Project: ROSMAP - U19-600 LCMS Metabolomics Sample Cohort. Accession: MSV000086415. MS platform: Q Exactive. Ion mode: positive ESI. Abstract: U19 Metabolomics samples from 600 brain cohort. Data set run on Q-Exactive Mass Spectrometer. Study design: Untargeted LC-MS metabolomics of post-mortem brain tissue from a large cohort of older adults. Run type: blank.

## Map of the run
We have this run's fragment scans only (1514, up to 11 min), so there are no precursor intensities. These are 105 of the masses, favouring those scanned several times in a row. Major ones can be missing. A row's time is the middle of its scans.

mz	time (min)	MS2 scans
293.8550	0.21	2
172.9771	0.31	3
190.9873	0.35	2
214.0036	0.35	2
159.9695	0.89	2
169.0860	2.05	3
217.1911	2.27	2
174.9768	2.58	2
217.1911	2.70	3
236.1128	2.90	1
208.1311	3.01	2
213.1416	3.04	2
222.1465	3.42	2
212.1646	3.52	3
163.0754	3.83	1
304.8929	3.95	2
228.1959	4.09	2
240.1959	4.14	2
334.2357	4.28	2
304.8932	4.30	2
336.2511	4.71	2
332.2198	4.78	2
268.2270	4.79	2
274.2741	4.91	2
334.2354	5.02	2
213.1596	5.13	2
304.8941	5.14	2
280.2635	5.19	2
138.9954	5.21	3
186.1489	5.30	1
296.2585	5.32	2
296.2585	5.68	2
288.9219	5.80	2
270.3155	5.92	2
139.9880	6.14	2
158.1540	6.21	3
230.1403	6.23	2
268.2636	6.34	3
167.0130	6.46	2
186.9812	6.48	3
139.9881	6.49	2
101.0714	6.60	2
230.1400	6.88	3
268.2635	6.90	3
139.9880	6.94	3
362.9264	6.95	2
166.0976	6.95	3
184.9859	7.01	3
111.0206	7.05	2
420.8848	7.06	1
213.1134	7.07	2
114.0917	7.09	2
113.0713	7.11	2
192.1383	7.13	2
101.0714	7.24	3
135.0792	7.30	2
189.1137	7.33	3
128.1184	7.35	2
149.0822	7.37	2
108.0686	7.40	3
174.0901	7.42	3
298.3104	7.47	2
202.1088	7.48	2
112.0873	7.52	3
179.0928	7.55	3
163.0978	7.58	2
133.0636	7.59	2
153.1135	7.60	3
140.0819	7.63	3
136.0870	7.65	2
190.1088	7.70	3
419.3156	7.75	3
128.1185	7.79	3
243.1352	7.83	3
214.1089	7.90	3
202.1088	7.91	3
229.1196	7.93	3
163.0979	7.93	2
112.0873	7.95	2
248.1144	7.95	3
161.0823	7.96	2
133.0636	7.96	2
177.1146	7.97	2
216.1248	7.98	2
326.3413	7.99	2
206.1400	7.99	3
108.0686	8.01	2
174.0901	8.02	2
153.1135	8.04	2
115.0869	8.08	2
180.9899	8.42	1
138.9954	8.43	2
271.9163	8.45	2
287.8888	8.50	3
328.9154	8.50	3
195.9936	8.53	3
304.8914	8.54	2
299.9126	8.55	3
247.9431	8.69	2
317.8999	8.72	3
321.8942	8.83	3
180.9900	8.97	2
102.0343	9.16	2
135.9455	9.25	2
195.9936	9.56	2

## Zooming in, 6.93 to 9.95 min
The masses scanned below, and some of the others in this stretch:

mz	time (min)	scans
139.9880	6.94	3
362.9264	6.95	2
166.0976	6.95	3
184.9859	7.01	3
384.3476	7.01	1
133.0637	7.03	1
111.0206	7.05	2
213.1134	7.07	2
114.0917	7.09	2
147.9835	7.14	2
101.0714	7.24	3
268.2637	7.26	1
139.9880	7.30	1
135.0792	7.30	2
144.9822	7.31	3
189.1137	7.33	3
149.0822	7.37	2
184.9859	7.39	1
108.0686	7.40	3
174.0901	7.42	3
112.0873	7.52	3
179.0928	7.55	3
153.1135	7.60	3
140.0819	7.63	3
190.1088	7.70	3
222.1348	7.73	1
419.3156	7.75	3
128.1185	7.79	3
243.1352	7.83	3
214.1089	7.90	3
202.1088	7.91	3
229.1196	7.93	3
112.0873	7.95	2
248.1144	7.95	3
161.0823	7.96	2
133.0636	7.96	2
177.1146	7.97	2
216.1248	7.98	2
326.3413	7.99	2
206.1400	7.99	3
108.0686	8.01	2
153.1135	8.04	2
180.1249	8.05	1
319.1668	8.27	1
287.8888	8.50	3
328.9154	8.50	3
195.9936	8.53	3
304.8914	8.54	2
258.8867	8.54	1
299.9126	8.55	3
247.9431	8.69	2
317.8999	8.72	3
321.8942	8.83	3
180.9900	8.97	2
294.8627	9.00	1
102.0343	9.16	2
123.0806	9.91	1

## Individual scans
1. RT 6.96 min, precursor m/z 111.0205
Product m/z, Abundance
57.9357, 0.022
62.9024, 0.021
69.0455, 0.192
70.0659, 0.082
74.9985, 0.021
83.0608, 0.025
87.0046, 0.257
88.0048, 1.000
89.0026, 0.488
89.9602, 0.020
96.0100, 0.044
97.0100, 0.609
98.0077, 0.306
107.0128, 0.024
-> No confident formula. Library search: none.

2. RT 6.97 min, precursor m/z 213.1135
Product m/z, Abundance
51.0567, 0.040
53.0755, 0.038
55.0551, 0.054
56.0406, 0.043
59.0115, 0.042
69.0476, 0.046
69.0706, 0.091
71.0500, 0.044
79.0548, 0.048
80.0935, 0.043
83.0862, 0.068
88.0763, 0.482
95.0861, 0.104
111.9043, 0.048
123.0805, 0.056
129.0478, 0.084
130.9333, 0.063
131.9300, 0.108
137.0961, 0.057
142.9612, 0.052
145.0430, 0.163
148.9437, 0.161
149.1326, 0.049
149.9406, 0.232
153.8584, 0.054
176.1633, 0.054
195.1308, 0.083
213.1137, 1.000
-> Best ion formula, uncertain: C12H13N4+. Another ion of the same compound would help confirm this.

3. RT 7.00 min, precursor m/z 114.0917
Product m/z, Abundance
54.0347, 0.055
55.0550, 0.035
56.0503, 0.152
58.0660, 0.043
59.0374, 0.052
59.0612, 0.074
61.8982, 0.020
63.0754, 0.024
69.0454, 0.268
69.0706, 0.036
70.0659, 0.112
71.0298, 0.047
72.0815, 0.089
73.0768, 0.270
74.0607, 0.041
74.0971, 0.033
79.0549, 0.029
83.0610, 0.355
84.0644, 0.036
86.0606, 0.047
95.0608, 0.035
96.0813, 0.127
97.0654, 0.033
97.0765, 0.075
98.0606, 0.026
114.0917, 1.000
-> Composition C6H12NO+; not identified further.

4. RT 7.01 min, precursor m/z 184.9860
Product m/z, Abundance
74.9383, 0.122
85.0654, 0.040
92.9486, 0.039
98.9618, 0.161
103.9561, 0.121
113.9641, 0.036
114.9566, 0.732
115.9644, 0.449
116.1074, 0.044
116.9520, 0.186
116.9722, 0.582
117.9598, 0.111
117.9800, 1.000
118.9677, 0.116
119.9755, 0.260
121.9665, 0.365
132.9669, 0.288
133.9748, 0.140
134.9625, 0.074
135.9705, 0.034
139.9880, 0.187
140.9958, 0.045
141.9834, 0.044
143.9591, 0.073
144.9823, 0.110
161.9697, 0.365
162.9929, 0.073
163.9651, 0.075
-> Likely inorganic or metal-containing ion. A better scan would help confirm this.

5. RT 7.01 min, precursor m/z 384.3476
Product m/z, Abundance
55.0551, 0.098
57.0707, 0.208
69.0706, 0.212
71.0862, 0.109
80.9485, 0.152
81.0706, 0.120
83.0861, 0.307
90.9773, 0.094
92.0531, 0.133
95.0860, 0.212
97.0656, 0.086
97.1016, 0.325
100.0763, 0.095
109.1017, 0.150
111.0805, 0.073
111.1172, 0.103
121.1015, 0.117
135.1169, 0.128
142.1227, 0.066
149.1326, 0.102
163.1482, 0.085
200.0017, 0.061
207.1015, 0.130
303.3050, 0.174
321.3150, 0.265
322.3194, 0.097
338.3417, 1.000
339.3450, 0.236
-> Ion C23H46NO3+, likely [M+H]+ of C23H45NO3; structure open. A better scan would help confirm this.
Structure candidates for C23H45NO3 [M+H]+, most likely first:
23-amino-23-oxotricosanoic acid, NC(=O)CCCCCCCCCCCCCCCCCCCCCC(=O)O 19%
none of these 81%
Peak formulas, by exact mass:
55.0551 = C4H7+
57.0707 = C4H9+
69.0706 = C5H9+
71.0862 = C5H11+
81.0706 = C6H9+
83.0861 = C6H11+
95.0860 = C7H11+
97.0656 = C6H9O+
97.1016 = C7H13+
100.0763 = C5H10NO+
109.1017 = C8H13+
111.0805 = C7H11O+
111.1172 = C8H15+
121.1015 = C9H13+
135.1169 = C10H15+
142.1227 = C8H16NO+
149.1326 = C11H17+
163.1482 = C12H19+
303.3050 = C22H39+
338.3417 = C22H44NO+ loss of CH2O2

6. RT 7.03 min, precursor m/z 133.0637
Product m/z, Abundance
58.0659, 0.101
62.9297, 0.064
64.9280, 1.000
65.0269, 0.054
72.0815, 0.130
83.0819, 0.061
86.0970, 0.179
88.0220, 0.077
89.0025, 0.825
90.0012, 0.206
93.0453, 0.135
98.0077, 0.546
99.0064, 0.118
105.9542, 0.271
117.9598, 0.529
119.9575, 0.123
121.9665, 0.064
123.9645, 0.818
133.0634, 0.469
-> No confident formula. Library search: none.

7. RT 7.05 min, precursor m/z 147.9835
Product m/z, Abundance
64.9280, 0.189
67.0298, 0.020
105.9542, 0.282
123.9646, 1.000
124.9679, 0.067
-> Likely inorganic or metal-containing ion.

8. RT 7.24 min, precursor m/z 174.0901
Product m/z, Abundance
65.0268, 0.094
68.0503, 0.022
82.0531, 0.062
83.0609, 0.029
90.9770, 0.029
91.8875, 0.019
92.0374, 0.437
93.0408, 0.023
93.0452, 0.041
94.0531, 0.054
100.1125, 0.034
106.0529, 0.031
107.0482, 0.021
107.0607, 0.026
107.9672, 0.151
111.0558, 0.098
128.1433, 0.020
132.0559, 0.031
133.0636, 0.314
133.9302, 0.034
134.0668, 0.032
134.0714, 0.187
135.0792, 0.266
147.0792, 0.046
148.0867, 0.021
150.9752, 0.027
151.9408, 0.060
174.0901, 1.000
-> Mass differences fit HCN to 147.0792. No confident formula. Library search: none.

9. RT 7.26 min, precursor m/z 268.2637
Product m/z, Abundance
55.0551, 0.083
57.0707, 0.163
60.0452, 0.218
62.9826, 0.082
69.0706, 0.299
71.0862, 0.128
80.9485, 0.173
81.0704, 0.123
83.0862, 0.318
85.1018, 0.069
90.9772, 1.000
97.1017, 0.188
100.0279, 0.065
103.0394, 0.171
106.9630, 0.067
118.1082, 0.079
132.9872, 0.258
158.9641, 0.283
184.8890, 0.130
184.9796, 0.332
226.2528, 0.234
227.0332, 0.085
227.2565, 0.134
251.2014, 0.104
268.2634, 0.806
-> Best ion formula, uncertain: C17H34NO+. Much of the strong signal is not assigned to this ion.

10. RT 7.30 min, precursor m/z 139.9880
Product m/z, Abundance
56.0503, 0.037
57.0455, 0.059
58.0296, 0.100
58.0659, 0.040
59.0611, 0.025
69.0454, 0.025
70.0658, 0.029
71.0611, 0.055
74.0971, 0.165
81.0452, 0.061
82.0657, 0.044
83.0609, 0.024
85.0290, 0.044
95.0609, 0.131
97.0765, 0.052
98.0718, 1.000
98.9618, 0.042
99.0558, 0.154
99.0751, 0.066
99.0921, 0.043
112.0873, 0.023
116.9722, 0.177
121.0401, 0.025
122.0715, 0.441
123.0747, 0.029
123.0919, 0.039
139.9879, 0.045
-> Likely inorganic or metal-containing ion. A better scan would help confirm this.

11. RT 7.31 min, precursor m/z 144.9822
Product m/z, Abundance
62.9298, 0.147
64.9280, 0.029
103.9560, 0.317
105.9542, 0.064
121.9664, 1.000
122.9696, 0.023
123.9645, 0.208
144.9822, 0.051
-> Likely inorganic or metal-containing ion.

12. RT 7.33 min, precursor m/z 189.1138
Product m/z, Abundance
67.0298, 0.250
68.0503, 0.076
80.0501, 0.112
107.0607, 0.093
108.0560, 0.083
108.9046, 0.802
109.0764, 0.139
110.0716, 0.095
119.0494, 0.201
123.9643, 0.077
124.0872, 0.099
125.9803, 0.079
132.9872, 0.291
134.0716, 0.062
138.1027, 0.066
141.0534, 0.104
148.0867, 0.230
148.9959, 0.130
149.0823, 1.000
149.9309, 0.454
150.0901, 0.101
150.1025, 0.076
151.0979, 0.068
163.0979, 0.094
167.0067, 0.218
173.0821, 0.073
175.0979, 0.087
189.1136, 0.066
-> Best ion formula, uncertain: C10H13N4+. Another ion of the same compound would help confirm this. Much of the strong signal is not assigned to this ion.

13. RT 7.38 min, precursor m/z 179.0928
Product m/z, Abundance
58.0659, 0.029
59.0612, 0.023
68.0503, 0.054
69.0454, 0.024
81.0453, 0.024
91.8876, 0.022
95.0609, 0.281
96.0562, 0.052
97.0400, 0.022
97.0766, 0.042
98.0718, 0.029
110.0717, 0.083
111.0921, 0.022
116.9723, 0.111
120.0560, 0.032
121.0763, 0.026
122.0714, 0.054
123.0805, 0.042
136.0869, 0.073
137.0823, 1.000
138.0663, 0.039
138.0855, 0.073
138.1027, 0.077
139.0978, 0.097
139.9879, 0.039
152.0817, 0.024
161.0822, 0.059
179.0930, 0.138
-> Ion C8H11N4O+, likely [M+H]+ of C8H10N4O; structure open.
Peak formulas, by exact mass:
68.0503 = C4H6N+
95.0609 = C5H7N2+ loss of C3H4N2O
96.0562 = C4H6N3+ loss of C4H5NO
97.0766 = C5H9N2+ loss of C3H2N2O
110.0717 = C5H8N3+ loss of C3H3NO
122.0714 = C6H8N3+ loss of C2H3NO
136.0869 = C7H10N3+ loss of HNCO
137.0823 = C6H9N4+ loss of C2H2O
161.0822 = C8H9N4+ loss of H2O
179.0930 = C8H11N4O+ precursor

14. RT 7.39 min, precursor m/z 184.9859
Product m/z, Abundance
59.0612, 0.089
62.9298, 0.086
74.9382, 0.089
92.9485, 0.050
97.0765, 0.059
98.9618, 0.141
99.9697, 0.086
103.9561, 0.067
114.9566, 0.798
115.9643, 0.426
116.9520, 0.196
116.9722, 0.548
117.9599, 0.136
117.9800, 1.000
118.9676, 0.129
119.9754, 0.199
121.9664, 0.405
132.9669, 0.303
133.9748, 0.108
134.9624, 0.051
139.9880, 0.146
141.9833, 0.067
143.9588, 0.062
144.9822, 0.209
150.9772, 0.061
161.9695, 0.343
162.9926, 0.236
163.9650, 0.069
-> Likely inorganic or metal-containing ion.

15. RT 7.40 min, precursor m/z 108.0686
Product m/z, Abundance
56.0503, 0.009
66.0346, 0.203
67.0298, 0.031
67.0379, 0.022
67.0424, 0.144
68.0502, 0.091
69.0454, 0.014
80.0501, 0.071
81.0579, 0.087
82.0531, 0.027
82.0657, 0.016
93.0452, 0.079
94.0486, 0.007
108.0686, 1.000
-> Mass differences fit HCN to 81.0579. No confident formula. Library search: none.

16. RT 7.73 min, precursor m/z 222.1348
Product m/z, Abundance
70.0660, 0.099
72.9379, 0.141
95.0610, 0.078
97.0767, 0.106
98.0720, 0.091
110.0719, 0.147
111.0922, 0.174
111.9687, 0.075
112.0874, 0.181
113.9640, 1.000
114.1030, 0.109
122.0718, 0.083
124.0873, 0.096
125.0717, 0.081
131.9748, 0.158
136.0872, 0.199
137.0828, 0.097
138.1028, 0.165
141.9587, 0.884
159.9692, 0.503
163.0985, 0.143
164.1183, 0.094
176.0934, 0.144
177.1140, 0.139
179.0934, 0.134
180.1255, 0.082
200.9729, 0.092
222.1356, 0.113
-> Mass differences fit CH3NO to 177.1140, C2H6O to 176.0934. No confident formula. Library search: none.

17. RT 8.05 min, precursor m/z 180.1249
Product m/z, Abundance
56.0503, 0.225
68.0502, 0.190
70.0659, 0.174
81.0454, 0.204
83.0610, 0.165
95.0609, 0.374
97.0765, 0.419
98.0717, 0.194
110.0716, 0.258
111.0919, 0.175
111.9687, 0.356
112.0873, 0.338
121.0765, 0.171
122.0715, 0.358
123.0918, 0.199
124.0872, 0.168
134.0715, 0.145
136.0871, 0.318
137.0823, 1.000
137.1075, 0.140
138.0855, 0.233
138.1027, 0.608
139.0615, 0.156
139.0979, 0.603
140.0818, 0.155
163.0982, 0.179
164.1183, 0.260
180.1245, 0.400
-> Best ion formula, uncertain: C8H14N5+.
Peak formulas, by exact mass:
56.0503 = C3H6N+
68.0502 = C4H6N+
70.0659 = C4H8N+
81.0454 = C4H5N2+ loss of C4H9N3
83.0610 = C4H7N2+ loss of C4H7N3
95.0609 = C5H7N2+ loss of C3H7N3
97.0765 = C5H9N2+ loss of C3H5N3
98.0717 = C4H8N3+ loss of C4H6N2
110.0716 = C5H8N3+ loss of C3H6N2
111.0919 = C6H11N2+ loss of C2H3N3
112.0873 = C5H10N3+ loss of C3H4N2
121.0765 = C7H9N2+ loss of CH5N3
122.0715 = C6H8N3+ loss of C2H6N2
123.0918 = C7H11N2+ loss of CH3N3
124.0872 = C6H10N3+ loss of C2H4N2
134.0715 = C7H8N3+ loss of CH6N2
136.0871 = C7H10N3+ loss of CH4N2
137.0823 = C6H9N4+ loss of C2H5N
138.1027 = C7H12N3+ loss of CH2N2
139.0979 = C6H11N4+ loss of C2H3N
163.0982 = C8H11N4+ loss of NH3
180.1245 = C8H14N5+ precursor

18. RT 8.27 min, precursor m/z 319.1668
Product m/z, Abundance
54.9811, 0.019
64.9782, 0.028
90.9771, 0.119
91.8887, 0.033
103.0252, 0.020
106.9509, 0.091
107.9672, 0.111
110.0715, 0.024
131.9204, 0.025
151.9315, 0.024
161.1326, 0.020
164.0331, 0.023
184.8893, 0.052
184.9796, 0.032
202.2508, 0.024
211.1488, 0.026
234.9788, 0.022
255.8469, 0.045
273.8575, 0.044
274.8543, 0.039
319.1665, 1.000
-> No confident formula. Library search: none.

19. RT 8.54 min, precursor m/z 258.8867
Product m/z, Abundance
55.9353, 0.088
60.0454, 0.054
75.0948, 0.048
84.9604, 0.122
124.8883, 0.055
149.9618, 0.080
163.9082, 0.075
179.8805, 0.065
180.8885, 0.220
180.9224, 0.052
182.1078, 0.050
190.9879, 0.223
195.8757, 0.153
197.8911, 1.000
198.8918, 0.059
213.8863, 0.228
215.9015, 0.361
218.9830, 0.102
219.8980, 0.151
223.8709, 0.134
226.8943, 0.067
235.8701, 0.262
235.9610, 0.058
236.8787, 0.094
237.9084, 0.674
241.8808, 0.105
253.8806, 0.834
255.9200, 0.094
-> Likely inorganic or metal-containing ion.

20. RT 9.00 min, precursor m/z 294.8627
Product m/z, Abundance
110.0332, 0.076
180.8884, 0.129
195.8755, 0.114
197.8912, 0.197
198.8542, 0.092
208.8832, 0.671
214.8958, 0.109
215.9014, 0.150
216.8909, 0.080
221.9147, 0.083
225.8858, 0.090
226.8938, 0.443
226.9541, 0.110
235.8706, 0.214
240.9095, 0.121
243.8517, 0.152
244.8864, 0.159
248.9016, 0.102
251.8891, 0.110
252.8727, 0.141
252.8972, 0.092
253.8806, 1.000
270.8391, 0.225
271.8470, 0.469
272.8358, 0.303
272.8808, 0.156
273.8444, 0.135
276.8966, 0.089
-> Likely inorganic or metal-containing ion.

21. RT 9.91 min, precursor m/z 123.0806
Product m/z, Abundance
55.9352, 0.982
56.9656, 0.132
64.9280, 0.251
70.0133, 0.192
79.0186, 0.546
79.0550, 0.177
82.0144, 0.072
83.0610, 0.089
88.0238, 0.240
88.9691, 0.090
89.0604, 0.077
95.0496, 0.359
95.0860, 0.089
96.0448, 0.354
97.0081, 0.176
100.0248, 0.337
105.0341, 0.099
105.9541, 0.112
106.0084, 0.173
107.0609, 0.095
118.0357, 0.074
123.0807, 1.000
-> Ion C8H11O+, likely [M+H]+ of C8H10O; structure open.

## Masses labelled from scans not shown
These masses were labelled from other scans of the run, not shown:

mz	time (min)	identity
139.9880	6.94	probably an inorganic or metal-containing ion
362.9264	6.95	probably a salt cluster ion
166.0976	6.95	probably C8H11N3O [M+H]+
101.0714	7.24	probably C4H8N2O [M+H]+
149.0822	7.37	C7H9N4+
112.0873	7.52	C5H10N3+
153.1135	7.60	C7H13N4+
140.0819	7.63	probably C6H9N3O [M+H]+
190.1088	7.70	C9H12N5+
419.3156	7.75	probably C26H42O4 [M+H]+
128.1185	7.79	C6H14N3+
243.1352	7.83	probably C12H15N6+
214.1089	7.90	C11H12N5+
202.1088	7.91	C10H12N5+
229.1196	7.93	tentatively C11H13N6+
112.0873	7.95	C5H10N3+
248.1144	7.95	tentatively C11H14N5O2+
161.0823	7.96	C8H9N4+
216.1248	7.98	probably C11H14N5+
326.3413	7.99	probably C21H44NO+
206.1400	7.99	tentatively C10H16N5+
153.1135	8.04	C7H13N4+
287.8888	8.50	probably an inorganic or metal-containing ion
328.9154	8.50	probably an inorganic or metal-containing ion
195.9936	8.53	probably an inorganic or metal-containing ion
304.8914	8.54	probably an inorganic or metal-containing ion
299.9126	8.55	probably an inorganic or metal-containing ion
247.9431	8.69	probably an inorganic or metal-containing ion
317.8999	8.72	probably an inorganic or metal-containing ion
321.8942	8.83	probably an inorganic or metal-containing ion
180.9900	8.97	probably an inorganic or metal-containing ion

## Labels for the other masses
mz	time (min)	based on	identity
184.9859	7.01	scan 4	probably an inorganic or metal-containing ion
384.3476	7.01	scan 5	probably C23H45NO3 [M+H]+
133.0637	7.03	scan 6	unlabelled
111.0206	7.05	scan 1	unlabelled
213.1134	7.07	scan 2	tentatively C12H13N4+
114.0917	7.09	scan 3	probably C6H12NO+
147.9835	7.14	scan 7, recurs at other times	probably an inorganic or metal-containing ion (perhaps background, or a peak's tail)
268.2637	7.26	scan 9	tentatively C17H34NO+ (the spectrum may be mixed)
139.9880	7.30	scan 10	probably an inorganic or metal-containing ion
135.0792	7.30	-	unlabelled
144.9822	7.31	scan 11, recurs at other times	probably an inorganic or metal-containing ion (perhaps background, or a peak's tail)
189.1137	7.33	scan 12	tentatively C10H13N4+ (the spectrum may be mixed)
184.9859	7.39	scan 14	probably an inorganic or metal-containing ion
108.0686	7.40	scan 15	unlabelled
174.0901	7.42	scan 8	unlabelled
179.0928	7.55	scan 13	probably C8H10N4O [M+H]+
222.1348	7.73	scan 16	unlabelled
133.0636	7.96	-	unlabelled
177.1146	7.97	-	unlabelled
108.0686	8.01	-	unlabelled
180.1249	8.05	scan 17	tentatively C8H14N5+
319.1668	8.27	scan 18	unlabelled
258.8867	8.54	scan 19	probably an inorganic or metal-containing ion
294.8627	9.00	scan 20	probably an inorganic or metal-containing ion
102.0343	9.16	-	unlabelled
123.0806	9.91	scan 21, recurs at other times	probably C8H10O [M+H]+ (perhaps background, or a peak's tail)